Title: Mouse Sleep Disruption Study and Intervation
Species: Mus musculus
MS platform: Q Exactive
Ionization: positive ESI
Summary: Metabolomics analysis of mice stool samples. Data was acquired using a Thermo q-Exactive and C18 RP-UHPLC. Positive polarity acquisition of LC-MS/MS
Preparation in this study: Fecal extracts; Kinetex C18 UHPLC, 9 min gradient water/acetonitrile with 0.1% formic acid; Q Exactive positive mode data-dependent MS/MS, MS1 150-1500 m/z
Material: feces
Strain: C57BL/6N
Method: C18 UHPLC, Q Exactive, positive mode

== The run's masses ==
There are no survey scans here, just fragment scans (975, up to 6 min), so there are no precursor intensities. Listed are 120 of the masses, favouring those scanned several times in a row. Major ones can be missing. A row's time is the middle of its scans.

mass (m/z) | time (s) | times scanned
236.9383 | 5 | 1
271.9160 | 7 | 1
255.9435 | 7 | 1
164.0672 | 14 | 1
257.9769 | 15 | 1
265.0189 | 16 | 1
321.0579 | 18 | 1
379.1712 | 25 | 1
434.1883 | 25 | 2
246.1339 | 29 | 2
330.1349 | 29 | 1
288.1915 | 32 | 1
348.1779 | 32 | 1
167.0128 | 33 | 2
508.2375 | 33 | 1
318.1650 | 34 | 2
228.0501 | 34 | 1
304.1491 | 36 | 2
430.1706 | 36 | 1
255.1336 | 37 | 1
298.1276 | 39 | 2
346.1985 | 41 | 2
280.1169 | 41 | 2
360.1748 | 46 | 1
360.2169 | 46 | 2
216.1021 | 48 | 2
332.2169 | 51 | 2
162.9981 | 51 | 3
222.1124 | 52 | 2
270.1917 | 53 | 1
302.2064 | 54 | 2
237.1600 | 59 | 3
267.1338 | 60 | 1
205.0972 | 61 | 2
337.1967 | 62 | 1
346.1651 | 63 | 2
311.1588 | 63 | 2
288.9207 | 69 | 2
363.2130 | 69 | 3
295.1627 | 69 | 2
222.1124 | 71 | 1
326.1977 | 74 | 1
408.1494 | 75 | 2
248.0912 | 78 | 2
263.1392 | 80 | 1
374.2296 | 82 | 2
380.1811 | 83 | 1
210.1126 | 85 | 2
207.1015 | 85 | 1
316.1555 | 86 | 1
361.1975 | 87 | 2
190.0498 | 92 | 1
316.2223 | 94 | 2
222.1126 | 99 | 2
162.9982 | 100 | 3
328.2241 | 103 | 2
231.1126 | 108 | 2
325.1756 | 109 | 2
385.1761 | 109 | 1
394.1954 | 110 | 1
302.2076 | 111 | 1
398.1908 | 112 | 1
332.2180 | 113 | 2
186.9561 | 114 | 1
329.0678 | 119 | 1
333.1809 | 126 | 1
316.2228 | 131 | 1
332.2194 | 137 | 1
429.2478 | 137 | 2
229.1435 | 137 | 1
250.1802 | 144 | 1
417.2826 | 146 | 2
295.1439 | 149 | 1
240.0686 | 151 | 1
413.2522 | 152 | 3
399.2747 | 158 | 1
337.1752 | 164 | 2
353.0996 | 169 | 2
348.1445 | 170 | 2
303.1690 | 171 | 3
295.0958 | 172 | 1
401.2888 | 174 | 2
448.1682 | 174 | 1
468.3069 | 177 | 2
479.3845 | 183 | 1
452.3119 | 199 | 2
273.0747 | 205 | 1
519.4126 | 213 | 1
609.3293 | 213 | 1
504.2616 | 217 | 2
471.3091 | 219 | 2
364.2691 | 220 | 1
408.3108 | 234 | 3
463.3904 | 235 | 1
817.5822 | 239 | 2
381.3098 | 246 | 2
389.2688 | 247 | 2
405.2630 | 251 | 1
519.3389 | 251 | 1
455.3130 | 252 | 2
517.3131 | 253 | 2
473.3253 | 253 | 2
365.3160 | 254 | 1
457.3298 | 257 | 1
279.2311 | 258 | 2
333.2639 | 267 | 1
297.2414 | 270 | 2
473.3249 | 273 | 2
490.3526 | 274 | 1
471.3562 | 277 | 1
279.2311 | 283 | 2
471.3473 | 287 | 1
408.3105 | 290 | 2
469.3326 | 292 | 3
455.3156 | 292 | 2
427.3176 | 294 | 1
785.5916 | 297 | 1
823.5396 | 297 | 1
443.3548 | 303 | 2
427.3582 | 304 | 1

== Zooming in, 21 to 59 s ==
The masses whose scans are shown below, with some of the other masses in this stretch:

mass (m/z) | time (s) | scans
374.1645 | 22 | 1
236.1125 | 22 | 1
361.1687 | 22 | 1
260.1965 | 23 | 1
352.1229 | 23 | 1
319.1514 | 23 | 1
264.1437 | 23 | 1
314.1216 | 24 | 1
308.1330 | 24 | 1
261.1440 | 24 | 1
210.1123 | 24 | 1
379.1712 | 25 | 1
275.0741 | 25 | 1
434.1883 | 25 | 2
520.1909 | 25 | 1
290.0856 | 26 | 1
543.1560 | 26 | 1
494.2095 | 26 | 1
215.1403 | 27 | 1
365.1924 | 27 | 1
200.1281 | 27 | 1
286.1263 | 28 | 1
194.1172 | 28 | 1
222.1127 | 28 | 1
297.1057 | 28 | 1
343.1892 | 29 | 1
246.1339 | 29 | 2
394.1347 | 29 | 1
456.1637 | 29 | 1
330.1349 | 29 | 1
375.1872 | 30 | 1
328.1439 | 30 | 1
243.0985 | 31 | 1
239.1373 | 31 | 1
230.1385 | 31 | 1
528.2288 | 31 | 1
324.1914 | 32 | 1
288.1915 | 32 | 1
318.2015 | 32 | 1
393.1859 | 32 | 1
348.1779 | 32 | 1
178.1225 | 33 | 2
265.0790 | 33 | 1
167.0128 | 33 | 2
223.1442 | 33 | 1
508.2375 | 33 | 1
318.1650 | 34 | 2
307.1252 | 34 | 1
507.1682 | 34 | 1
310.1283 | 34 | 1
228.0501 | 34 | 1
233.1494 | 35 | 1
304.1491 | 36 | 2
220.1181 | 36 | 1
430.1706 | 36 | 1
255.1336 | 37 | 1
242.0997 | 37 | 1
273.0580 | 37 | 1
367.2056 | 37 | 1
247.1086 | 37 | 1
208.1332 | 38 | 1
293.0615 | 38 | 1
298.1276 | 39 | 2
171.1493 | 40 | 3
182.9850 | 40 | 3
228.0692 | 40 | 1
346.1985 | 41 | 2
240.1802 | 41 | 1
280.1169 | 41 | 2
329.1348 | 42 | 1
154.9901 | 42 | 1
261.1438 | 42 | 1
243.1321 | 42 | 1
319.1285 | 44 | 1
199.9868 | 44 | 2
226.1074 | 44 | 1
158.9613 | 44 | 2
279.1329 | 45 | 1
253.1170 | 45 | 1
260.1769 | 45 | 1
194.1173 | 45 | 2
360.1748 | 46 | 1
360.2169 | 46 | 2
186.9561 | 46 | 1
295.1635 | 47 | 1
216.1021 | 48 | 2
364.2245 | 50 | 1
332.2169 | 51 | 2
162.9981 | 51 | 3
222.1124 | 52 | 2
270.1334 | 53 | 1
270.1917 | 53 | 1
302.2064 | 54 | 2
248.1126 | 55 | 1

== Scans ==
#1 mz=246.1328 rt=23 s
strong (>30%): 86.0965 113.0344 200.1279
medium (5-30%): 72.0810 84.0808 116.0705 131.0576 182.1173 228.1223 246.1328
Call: Ion formula probably C11H20NO5+. (p = 0.78). Likely class: Carboxylic acids and derivatives.
Peak assignments:
- 72.0810 C4H10N+
- 84.0808 C5H10N+
- 86.0965 C5H12N+
- 116.0705 C5H10NO2+
- 182.1173 C10H16NO2+ loss of CH2O2 + H2O
- 200.1279 C10H18NO3+ loss of CH2O2
- 228.1223 C11H18NO4+ loss of H2O
- 246.1328 precursor

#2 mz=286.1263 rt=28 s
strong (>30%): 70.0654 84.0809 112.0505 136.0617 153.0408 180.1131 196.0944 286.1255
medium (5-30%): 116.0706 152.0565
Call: The ion is C11H21NNaO6+. Another ion of the same compound would help confirm this.

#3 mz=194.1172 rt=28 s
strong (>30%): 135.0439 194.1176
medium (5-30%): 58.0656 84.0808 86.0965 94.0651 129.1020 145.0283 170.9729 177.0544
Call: C11H16NO2+; most likely C11H15NO2 as [M+H]+. No structure assigned. (p = 0.81).
Peak assignments:
- 58.0656 C3H8N+
- 84.0808 C5H10N+
- 86.0965 C5H12N+
- 94.0651 C6H8N+
- 135.0439 C8H7O2+ loss of C3H9N
- 194.1176 precursor

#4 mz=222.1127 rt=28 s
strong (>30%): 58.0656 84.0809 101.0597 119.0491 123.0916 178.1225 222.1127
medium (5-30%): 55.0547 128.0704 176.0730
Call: C12H16NO3+; most likely C12H15NO3 as [M+H]+. No structure assigned. (p = 0.76).
Peak assignments:
- 55.0547 C4H7+
- 58.0656 C3H8N+
- 84.0809 C5H10N+
- 101.0597 C5H9O2+
- 119.0491 C8H7O+
- 128.0704 C6H10NO2+ loss of C6H6O
- 178.1225 C11H16NO+ loss of CO2
- 222.1127 precursor

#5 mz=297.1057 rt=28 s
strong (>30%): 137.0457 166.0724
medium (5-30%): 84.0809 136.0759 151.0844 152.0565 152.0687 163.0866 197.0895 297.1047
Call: Ion formula probably C11H18N2NaO6+. This scan alone may not settle the call.

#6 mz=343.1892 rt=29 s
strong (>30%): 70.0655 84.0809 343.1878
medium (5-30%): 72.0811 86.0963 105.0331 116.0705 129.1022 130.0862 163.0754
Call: Ion formula probably C17H23N6O2+. This spectrum alone may not be enough to confirm it. (p = 0.57).
Peak assignments:
- 70.0655 C4H8N+
- 72.0811 C4H10N+
- 84.0809 C5H10N+
- 86.0963 C5H12N+
- 105.0331 C7H5O+
- 116.0705 C5H10NO2+
- 129.1022 C6H13N2O+
- 130.0862 C6H12NO2+
- 163.0754 C10H11O2+
- 343.1878 precursor
Candidates for C17H22N6O2 [M+H]+, with the chance of each:
- NC(N)=NCCCC1NC(=O)C(Cc2c[nH]c3ccccc23)NC1=O (27%)
- not listed (73%)

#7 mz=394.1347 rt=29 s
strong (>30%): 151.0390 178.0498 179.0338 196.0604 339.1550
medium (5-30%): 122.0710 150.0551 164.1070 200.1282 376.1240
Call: Tentatively CC(=O)NC1C(O)CC(O)(C(=O)O)OC1C(OC(C)=O)C(O)COC(C)=O or a related isomer (C15H23NO11, [M+H]+). (p = 0.51).
Peak assignments:
- 150.0551 C8H8NO2+
- 151.0390 C8H7O3+
- 164.1070 C10H14NO+
- 178.0498 C9H8NO3+
- 179.0338 C9H7O4+
- 196.0604 C9H10NO4+
- 200.1282 C10H18NO3+
- 376.1240 C15H22NO10+ loss of H2O
Candidates for C15H23NO11 [M+H]+, with the chance of each:
- CC(=O)NC1C(O)CC(O)(C(=O)O)OC1C(OC(C)=O)C(O)COC(C)=O (37%)
- CC(=O)NC1C(O)CC(O)(C(=O)O)OC1C(O)C(COC(C)=O)OC(C)=O (14%)
- CC(=O)NC(C(O)CC(=O)C(=O)O)C(O)C(OC(C)=O)C(O)COC(C)=O (6%)
- CC(=O)NC(C(O)CC(=O)C(=O)O)C(O)C(O)C(COC(C)=O)OC(C)=O (4%)
- not listed (39%)

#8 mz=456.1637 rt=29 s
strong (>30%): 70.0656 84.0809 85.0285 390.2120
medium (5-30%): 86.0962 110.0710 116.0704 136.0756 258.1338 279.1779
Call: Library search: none. No formula scored well. Low-mass fragments fit 116.0704 C5H10NO2+, 110.0710 C5H8N3+, 86.0962 C5H12N+, 85.0285 C4H5O2+, 84.0809 C5H10N+, 70.0656 C4H8N+. Often a marker: 110.0710 (histidine immonium), 86.0962 (leucine or isoleucine immonium), 84.0809 (lysine or pipecolate immonium); isomers are possible.

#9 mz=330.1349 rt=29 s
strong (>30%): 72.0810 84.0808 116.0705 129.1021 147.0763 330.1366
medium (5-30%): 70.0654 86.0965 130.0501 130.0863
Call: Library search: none. No formula scored well. Low-mass fragments fit 147.0763 C5H11N2O3+, 130.0501 C5H8NO3+, 116.0705 C5H10NO2+, 86.0965 C5H12N+, 84.0808 C5H10N+, 72.0810 C4H10N+, 70.0654 C4H8N+. Often a marker: 86.0965 (leucine or isoleucine immonium), 84.0808 (lysine or pipecolate immonium), 70.0654 (proline immonium); isomers are possible.

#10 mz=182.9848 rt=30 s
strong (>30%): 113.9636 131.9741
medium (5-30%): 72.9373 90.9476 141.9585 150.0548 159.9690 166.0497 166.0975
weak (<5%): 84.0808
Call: Reads as inorganic or metal-containing ion. (p = 0.80)

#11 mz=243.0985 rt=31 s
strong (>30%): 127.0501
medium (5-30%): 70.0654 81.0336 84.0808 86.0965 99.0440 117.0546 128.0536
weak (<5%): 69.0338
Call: C10H14N2O5, [M+H]+: Thymidine or an isomer (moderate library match). n1(C2CC(O)C(CO)O2)cc(C)c(=O)[nH]c1=O. Compound class: Pyrimidine nucleosides.
Peak assignments:
- 69.0338 C4H5O+
- 81.0336 C5H5O+
- 99.0440 C5H7O2+
- 117.0546 C5H9O3+
- 127.0501 C5H7N2O2+

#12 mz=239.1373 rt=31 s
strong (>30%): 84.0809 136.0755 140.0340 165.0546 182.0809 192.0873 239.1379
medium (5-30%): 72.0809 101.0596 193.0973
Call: Ion formula probably C12H19N2O3+. This scan alone may not settle the call. (p = 0.79).
Peak assignments:
- 72.0809 C4H10N+
- 84.0809 C5H10N+
- 101.0596 C5H9O2+
- 136.0755 C8H10NO+
- 140.0340 C6H6NO3+ loss of C6H13N
- 165.0546 C9H9O3+ loss of C3H10N2
- 182.0809 C9H12NO3+ loss of C3H7N
- 193.0973 C10H13N2O2+ loss of C2H6O
- 239.1379 precursor

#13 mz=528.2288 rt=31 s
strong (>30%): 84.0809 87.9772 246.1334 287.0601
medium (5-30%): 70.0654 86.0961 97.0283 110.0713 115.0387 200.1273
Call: Ion formula probably C21H38NO14+. This scan alone may not settle the call. (p = 0.78).
Peak assignments:
- 70.0654 C4H8N+
- 84.0809 C5H10N+
- 86.0961 C5H12N+
- 97.0283 C5H5O2+
- 115.0387 C5H7O3+
- 200.1273 C10H18NO3+
- 246.1334 C11H20NO5+
- 287.0601 C8H15O11+

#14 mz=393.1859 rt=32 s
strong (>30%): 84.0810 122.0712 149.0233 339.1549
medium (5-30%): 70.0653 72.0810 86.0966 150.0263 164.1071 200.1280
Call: C16H29N2O9+; most likely C16H28N2O9 as [M+H]+. No structure assigned. This scan alone may not settle the call. (p = 0.70).
Peak assignments:
- 70.0653 C4H8N+
- 72.0810 C4H10N+
- 84.0810 C5H10N+
- 86.0966 C5H12N+
- 149.0233 C8H5O3+
- 164.1071 C10H14NO+
- 200.1280 C10H18NO3+
- 339.1549 C16H23N2O6+ loss of 3 H2O

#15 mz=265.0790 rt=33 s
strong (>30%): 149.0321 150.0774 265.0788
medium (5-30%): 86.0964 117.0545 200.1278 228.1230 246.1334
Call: Comes out with scan 11, and together they fit one molecule, C10H14N2O5, as [M+H]+ there and [M+Na]+ here. The ion is then C10H14N2NaO5+.

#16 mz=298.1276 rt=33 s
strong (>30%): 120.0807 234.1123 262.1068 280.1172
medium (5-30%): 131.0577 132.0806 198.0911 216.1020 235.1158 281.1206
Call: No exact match. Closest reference: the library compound, O=CC(NC(Cc1ccccc1)C(=O)O)C(O)C(O)C(O)CO ([M+H]+ 328.1391), shifted by -30.0106 (-CH2O). Ion C14H20NO6+, neutral C14H19NO6. The scaffold is a hypothesis.
Peak assignments:
- 120.0807 C8H10N+
- 132.0806 C9H10N+
- 198.0911 C13H12NO+
- 216.1020 C13H14NO2+
- 234.1123 C13H16NO3+ loss of CH2O2 + H2O
- 262.1068 C14H16NO4+ loss of 2 H2O
- 280.1172 C14H18NO5+ loss of H2O

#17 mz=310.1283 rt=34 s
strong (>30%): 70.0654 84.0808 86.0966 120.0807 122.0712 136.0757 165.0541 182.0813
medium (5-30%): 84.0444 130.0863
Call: Ion formula probably C15H20NO6+. (p = 0.78).
Peak assignments:
- 70.0654 C4H8N+
- 84.0444 C4H6NO+
- 84.0808 C5H10N+
- 86.0966 C5H12N+
- 120.0807 C8H10N+
- 130.0863 C6H12NO2+
- 136.0757 C8H10NO+
- 165.0541 C9H9O3+
- 182.0813 C9H12NO3+

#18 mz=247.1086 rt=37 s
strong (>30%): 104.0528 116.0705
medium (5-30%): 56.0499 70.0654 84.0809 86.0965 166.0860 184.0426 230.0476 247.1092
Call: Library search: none. No formula scored well. Low-mass fragments fit 84.0809 C5H10N+, 70.0654 C4H8N+, 56.0499 C3H6N+. Often a marker: 84.0809 (lysine or pipecolate immonium), 70.0654 (proline immonium); isomers are possible.

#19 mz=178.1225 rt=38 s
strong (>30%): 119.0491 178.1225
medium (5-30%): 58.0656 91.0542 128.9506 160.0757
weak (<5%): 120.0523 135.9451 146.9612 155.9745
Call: [M]+ of C11H16NO, probably trimethyl(phenacyl)azanium, C[N+](C)(C)CC(=O)c1ccccc1. (p = 0.75).
Peak assignments:
- 58.0656 C3H8N+ dimethyliminium
- 91.0542 C7H7+ loss of C4H9NO
- 119.0491 C8H7O+ (piece *CC(=O)c1ccccc1)
- 178.1225 precursor
Candidates for C11H16NO [M]+, with the chance of each:
- trimethyl(phenacyl)azanium, C[N+](C)(C)CC(=O)c1ccccc1 (75%)
- not listed (25%)

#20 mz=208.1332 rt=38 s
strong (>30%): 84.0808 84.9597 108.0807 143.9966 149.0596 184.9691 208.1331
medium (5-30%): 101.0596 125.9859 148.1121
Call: Ion formula probably C12H18NO2+.

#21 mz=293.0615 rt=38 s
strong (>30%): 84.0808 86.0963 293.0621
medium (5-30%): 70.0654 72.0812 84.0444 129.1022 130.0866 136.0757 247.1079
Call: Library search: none. Tentative formulas, best first: C9H13N2O9+, score 0.35. Low-mass fragments fit 86.0963 C5H12N+, 84.0808 C5H10N+, 84.0444 C4H6NO+, 72.0812 C4H10N+, 70.0654 C4H8N+. Often a marker: 86.0963 (leucine or isoleucine immonium), 84.0808 (lysine or pipecolate immonium), 84.0444 (glutamate or glutamine fragment); isomers are possible.

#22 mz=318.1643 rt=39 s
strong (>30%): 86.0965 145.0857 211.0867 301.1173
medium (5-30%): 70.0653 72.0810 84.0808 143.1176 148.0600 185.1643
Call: C13H24N3O6+; most likely C13H23N3O6 as [M+H]+. No structure assigned. (p = 0.99).
Peak assignments:
- 70.0653 C4H8N+
- 72.0810 C4H10N+
- 84.0808 C5H10N+
- 86.0965 C5H12N+
- 143.1176 C7H15N2O+
- 145.0857 C7H13O3+
- 148.0600 C5H10NO4+
- 185.1643 C10H21N2O+

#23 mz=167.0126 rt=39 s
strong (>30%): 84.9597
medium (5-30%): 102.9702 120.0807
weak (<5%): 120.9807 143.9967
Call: Likely calcium adduct ion: CaC5H7N2O2+. (p = 0.86)

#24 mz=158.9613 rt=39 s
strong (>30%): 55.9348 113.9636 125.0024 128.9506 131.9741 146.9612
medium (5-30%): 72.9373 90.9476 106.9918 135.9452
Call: Reads as salt cluster ion. (p = 0.80)

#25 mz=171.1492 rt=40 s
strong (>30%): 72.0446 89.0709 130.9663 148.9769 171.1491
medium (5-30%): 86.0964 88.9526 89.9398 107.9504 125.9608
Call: Ion formula probably C9H19N2O+. Much of the strong signal is not assigned to this ion.

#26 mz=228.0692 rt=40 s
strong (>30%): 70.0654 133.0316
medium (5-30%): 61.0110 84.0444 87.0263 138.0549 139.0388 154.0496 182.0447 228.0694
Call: Ion formula probably C10H14NO3S+. (p = 0.70).
Peak assignments:
- 61.0110 C2H5S+
- 70.0654 C4H8N+
- 84.0444 C4H6NO+
- 87.0263 C4H7S+
- 133.0316 C5H9O2S+ loss of C5H5NO
- 138.0549 C7H8NO2+ loss of C3H6OS
- 139.0388 C7H7O3+ loss of C3H7NS
- 154.0496 C7H8NO3+ loss of C3H6S
- 228.0694 precursor
Candidates for C10H14NO3S [M]+, with the chance of each:
- CSCCC(C(=O)O)[n+]1cccc(O)c1 (in silico) (17%)
- not listed (83%)

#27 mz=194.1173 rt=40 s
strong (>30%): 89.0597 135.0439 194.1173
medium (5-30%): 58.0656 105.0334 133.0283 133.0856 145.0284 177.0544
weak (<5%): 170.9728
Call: The ion is C11H16NO2+. (p = 0.93).
Peak assignments:
- 58.0656 C3H8N+
- 105.0334 C7H5O+ loss of C4H11NO
- 135.0439 C8H7O2+ loss of C3H9N
- 194.1173 precursor
Candidates for C11H16NO2 [M]+, with the chance of each:
- (4-carboxyphenyl)methyl-trimethylazanium, C[N+](C)(C)Cc1ccc(C(=O)O)cc1 (10%)
- not listed (90%)

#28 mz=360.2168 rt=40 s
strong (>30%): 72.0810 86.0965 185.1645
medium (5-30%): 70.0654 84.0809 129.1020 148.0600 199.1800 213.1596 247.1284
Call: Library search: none. No formula scored well. Low-mass fragments fit 86.0965 C5H12N+, 84.0809 C5H10N+, 72.0810 C4H10N+, 70.0654 C4H8N+. Often a marker: 86.0965 (leucine or isoleucine immonium); isomers are possible.

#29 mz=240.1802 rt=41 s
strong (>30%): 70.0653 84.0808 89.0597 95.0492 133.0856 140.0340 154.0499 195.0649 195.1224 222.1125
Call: The ion is C10H26NO5+. (p = 0.94). Likely class: Organooxygen compounds. This scan alone may not settle the call.
Peak assignments:
- 89.0597 C4H9O2+
- 95.0492 C6H7O+
- 195.1224 C8H19O5+ loss of C2H7N

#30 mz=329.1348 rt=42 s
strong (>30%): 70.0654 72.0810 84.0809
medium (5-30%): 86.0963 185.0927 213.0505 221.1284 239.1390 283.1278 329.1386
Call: Ion formula probably C14H21N2O7+. Another ion of the same compound would help confirm this. (p = 0.70).
Peak assignments:
- 70.0654 C4H8N+
- 72.0810 C4H10N+
- 84.0809 C5H10N+
- 86.0963 C5H12N+
- 185.0927 C8H13N2O3+
- 213.0505 C8H9N2O5+
- 221.1284 C12H17N2O2+
- 239.1390 C12H19N2O3+ loss of C2H2O4
- 283.1278 C13H19N2O5+ loss of CH2O2

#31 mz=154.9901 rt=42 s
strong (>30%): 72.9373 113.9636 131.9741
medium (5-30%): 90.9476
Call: Reads as inorganic or metal-containing ion. (p = 0.80)

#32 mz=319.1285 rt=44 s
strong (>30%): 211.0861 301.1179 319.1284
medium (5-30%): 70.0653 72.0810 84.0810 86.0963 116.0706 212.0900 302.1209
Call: C16H19N2O5+; most likely C16H18N2O5 as [M+H]+. No structure assigned. (p = 0.80).
Peak assignments:
- 70.0653 C4H8N+
- 72.0810 C4H10N+
- 84.0810 C5H10N+
- 86.0963 C5H12N+
- 116.0706 C5H10NO2+
- 211.0861 C13H11N2O+
- 301.1179 C16H17N2O4+ loss of H2O
- 319.1284 precursor
Candidates for C16H18N2O5 [M+H]+, with the chance of each:
- 1-(9H-pyrido[3,4-b]indol-1-yl)pentane-1,2,3,4,5-pentol, OCC(O)C(O)C(O)C(O)c1nccc2c1[nH]c1ccccc12 (in silico) (11%)
- OCc1cc2c([nH]c3ccccc32)c(C(O)C(O)C(O)CO)n1 (6%)
- 1-(1H-perimidin-2-yl)pentane-1,2,3,4,5-pentol, OCC(O)C(O)C(O)C(O)C1=Nc2cccc3cccc(c23)N1 (4%)
- not listed (79%)

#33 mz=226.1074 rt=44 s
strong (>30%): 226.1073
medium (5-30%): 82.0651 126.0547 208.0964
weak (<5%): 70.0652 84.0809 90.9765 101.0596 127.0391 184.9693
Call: Ion formula probably C11H16NO4+. (p = 0.89).
Peak assignments:
- 70.0652 C4H8N+
- 82.0651 C5H8N+
- 84.0809 C5H10N+
- 101.0596 C5H9O2+
- 126.0547 C6H8NO2+
- 127.0391 C6H7O3+ loss of C5H9NO
- 208.0964 C11H14NO3+ loss of H2O
- 226.1073 precursor

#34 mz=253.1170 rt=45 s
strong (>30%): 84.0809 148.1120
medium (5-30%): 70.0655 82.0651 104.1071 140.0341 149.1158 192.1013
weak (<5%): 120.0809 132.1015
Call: C12H17N2O4+; most likely C12H16N2O4 as [M+H]+. No structure assigned. This scan alone may not settle the call. (p = 0.76).
Peak assignments:
- 70.0655 C4H8N+
- 82.0651 C5H8N+
- 84.0809 C5H10N+
- 120.0809 C8H10N+
- 132.1015 C6H14NO2+
- 140.0341 C6H6NO3+
- 148.1120 C10H14N+
- 192.1013 C11H14NO2+ loss of CH3NO2

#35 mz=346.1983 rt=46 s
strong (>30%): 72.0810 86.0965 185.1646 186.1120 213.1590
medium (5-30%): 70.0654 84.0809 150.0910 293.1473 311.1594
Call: C15H28N3O6+; most likely C15H27N3O6 as [M+H]+. No structure assigned. (p = 1.00). Likely class: Polypeptides.
Peak assignments:
- 70.0654 C4H8N+
- 72.0810 C4H10N+
- 84.0809 C5H10N+
- 86.0965 C5H12N+
- 150.0910 C9H12NO+
- 185.1646 C10H21N2O+
- 186.1120 C9H16NO3+
- 213.1590 C11H21N2O2+
- 311.1594 C15H23N2O5+ loss of H2O + NH3
Candidates for C15H27N3O6 [M+H]+, with the chance of each:
- Val-Leu-Asp, CC(C)CC(NC(=O)C(N)C(C)C)C(=O)NC(CC(=O)O)C(=O)O (7%)
- Val-Ile-Asp, CCC(C)C(NC(=O)C(N)C(C)C)C(=O)NC(CC(=O)O)C(=O)O (4%)
- not listed (89%)

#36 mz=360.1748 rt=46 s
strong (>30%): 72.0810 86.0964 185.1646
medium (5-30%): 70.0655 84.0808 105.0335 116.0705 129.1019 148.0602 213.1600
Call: Ion formula probably C15H26N3O7+. (p = 0.50).
Peak assignments:
- 70.0655 C4H8N+
- 72.0810 C4H10N+
- 84.0808 C5H10N+
- 86.0964 C5H12N+
- 105.0335 C7H5O+
- 116.0705 C5H10NO2+
- 129.1019 C6H13N2O+
- 148.0602 C5H10NO4+
- 185.1646 C10H21N2O+
- 213.1600 C11H21N2O2+

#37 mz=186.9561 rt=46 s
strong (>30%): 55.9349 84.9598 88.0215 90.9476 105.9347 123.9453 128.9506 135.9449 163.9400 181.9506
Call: Reads as inorganic or metal-containing ion. (p = 0.80)

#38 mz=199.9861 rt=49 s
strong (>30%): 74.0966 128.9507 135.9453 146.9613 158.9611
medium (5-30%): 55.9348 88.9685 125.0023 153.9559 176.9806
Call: Likely iron adduct ion: FeC5H8N2O3+. This scan alone may not settle the call. (p = 0.80)

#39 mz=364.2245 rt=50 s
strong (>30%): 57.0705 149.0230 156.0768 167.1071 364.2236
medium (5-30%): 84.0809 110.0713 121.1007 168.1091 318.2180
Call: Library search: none. Tentative formulas, best first: C19H30N3O4+, score 0.64. If right, neutral C19H29N3O4, [M+H]+. Under C19H30N3O4+: assigned ions: 318.2180 C18H28N3O2+, 167.1071 C10H15O2+, 156.0768 C6H10N3O2+, 149.0230 C8H5O3+, 121.1007 C9H13+, 110.0713 C5H8N3+, 84.0809 C5H10N+, 57.0705 C4H9+. Precursor loses CH2O2 to 318.2180.

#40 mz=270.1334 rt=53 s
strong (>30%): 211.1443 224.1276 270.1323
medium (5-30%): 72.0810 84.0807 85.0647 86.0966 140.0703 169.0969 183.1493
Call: C13H20NO5+; most likely C13H19NO5 as [M+H]+. No structure assigned. This scan alone may not settle the call. (p = 0.73).
Peak assignments:
- 72.0810 C4H10N+
- 84.0807 C5H10N+
- 85.0647 C5H9O+
- 86.0966 C5H12N+
- 140.0703 C7H10NO2+
- 224.1276 C12H18NO3+ loss of CH2O2
- 270.1323 precursor

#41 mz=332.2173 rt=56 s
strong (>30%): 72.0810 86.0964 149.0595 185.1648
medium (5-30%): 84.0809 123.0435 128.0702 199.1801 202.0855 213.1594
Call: C15H30N3O5+; most likely C15H29N3O5 as [M+H]+. No structure assigned. (p = 0.98).
Peak assignments:
- 72.0810 C4H10N+
- 84.0809 C5H10N+
- 86.0964 C5H12N+
- 123.0435 C7H7O2+
- 128.0702 C6H10NO2+
- 149.0595 C9H9O2+
- 185.1648 C10H21N2O+
- 199.1801 C11H23N2O+
- 213.1594 C11H21N2O2+

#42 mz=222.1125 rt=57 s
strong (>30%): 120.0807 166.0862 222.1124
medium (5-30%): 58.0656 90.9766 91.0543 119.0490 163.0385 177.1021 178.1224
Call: C12H15NO3, [M+H]+, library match (level 2). SMILES CCC(=O)NC(Cc1ccccc1)C(=O)O.
Peak assignments:
- 58.0656 C3H8N+
- 91.0543 C7H7+ benzyl/tropylium
- 119.0490 C8H7O+
- 120.0807 C8H10N+ phenylalanine immonium
- 163.0385 C9H7O3+ loss of C3H9N
- 166.0862 C9H12NO2+ (piece *NC(Cc1ccccc1)C(=O)O)
- 178.1224 C11H16NO+ loss of CO2
- 222.1124 precursor

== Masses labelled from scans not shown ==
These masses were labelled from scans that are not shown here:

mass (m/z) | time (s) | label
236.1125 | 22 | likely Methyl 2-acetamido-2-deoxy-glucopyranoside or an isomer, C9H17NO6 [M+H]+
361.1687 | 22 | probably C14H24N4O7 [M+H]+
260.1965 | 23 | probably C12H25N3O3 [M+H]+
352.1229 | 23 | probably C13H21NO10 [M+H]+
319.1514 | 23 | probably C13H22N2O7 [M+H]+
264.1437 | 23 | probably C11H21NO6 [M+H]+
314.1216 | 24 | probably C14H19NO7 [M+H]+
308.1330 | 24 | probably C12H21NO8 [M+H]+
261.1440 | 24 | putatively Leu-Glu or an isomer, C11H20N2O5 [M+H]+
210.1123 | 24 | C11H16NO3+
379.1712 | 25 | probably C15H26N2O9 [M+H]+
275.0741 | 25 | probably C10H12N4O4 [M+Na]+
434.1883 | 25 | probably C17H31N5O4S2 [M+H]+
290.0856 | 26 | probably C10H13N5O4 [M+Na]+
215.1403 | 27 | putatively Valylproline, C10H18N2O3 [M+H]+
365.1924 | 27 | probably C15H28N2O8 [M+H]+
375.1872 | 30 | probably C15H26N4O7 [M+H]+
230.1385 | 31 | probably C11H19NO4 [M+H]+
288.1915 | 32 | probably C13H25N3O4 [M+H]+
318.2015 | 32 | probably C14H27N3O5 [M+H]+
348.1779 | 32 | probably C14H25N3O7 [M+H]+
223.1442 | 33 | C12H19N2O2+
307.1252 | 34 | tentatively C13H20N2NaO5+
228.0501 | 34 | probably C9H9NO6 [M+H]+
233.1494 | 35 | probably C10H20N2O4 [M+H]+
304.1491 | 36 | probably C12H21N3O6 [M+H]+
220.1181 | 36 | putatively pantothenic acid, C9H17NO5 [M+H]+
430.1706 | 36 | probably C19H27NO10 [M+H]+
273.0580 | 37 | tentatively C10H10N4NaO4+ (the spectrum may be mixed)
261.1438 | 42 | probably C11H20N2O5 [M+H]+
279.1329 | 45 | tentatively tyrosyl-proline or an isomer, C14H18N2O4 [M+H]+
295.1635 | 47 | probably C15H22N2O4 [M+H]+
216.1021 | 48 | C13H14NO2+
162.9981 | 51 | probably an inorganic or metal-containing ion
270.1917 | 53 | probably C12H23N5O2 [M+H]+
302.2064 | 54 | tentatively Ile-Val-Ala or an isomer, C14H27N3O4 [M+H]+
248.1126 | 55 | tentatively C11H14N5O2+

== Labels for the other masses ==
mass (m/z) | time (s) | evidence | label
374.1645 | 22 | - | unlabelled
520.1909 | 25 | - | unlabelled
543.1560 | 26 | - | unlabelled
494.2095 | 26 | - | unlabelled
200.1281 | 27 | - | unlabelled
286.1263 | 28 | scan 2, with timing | probably [M+Na]+ of the molecule that gives 264.1437 (C11H21NO6)
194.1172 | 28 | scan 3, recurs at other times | probably C11H15NO2 [M+H]+ (perhaps background, or a peak's tail)
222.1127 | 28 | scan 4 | probably C12H15NO3 [M+H]+
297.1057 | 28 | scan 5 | tentatively C11H18N2NaO6+
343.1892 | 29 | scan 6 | tentatively C17H23N6O2+
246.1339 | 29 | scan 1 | tentatively C11H20NO5+
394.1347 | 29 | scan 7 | tentatively CC(=O)NC1C(O)CC(O)(C(=O)O)OC1C(OC(C)=O)C(O)COC(C)=O or an isomer, C15H23NO11 [M+H]+
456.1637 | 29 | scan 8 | unlabelled
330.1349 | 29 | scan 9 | unlabelled
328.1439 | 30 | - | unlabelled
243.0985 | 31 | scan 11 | tentatively Thymidine or an isomer, C10H14N2O5 [M+H]+
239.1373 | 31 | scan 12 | tentatively C12H19N2O3+
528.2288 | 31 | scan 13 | tentatively C21H38NO14+
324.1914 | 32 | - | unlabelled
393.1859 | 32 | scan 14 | probably C16H28N2O9 [M+H]+
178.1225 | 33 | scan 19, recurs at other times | likely trimethyl(phenacyl)azanium, C11H16NO [M]+ (perhaps background, or a peak's tail)
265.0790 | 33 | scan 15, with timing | probably [M+Na]+ of the molecule that gives 243.0985 (tentatively Thymidine or an isomer)
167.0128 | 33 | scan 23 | probably a calcium adduct ion
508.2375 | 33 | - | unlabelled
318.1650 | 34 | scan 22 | probably C13H23N3O6 [M+H]+
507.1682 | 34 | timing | probably [2M+Na]+ of the molecule that gives 243.0985 (tentatively Thymidine or an isomer)
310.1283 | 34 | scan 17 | tentatively C15H20NO6+
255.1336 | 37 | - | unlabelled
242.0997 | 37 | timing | probably [M+Na]+ of the molecule that gives 220.1181 (putatively pantothenic acid)
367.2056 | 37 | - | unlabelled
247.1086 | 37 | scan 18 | unlabelled
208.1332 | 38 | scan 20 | tentatively C12H18NO2+
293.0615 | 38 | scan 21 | unlabelled
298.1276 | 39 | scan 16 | probably C14H19NO6 [M+H]+
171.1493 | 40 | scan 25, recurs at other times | tentatively C9H19N2O+ (the spectrum may be mixed) (perhaps background, or a peak's tail)
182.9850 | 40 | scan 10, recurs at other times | probably an inorganic or metal-containing ion (perhaps background, or a peak's tail)
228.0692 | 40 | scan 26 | tentatively C10H14NO3S+
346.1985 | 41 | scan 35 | probably C15H27N3O6 [M+H]+
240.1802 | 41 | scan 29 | probably C10H26NO5+
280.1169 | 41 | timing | probably [M+H-H2O]+ of the molecule that gives 298.1276 (C14H19NO6)
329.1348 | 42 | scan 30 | tentatively C14H21N2O7+
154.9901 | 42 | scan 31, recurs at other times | probably an inorganic or metal-containing ion (perhaps background, or a peak's tail)
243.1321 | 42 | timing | probably [M+H-H2O]+ of the molecule that gives 261.1438 (C11H20N2O5)
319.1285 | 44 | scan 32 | probably C16H18N2O5 [M+H]+
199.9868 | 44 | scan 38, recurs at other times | probably an iron adduct ion (perhaps background, or a peak's tail)
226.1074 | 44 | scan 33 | tentatively C11H16NO4+
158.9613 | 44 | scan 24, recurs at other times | probably a salt cluster ion (perhaps background, or a peak's tail)
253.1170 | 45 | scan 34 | probably C12H16N2O4 [M+H]+
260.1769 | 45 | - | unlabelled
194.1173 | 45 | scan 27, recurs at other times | C11H16NO2+ (perhaps background, or a peak's tail)
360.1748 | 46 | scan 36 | tentatively C15H26N3O7+
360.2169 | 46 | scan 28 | unlabelled
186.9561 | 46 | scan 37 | probably an inorganic or metal-containing ion
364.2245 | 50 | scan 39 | unlabelled
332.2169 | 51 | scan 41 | probably C15H29N3O5 [M+H]+
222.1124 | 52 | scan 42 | putatively CCC(=O)NC(Cc1ccccc1)C(=O)O, C12H15NO3 [M+H]+
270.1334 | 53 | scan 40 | probably C13H19NO5 [M+H]+

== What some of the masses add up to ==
- At 23 s, 2 masses probably come from one molecule, C11H21NO6: 264.1437 [M+H]+ and 286.1263 [M+Na]+.
- At 31 s, 3 masses probably come from one molecule, tentatively Thymidine or an isomer (C10H14N2O5): 243.0985 [M+H]+, 265.0790 [M+Na]+ and 507.1682 [2M+Na]+.
- At 36 s, 2 masses probably come from one molecule, putatively pantothenic acid (C9H17NO5): 220.1181 [M+H]+ and 242.0997 [M+Na]+.
- At 39 s, 2 masses probably come from one molecule, C14H19NO6: 298.1276 [M+H]+ and 280.1169 [M+H-H2O]+.
- At 42 s, 2 masses probably come from one molecule, C11H20N2O5: 261.1438 [M+H]+ and 243.1321 [M+H-H2O]+.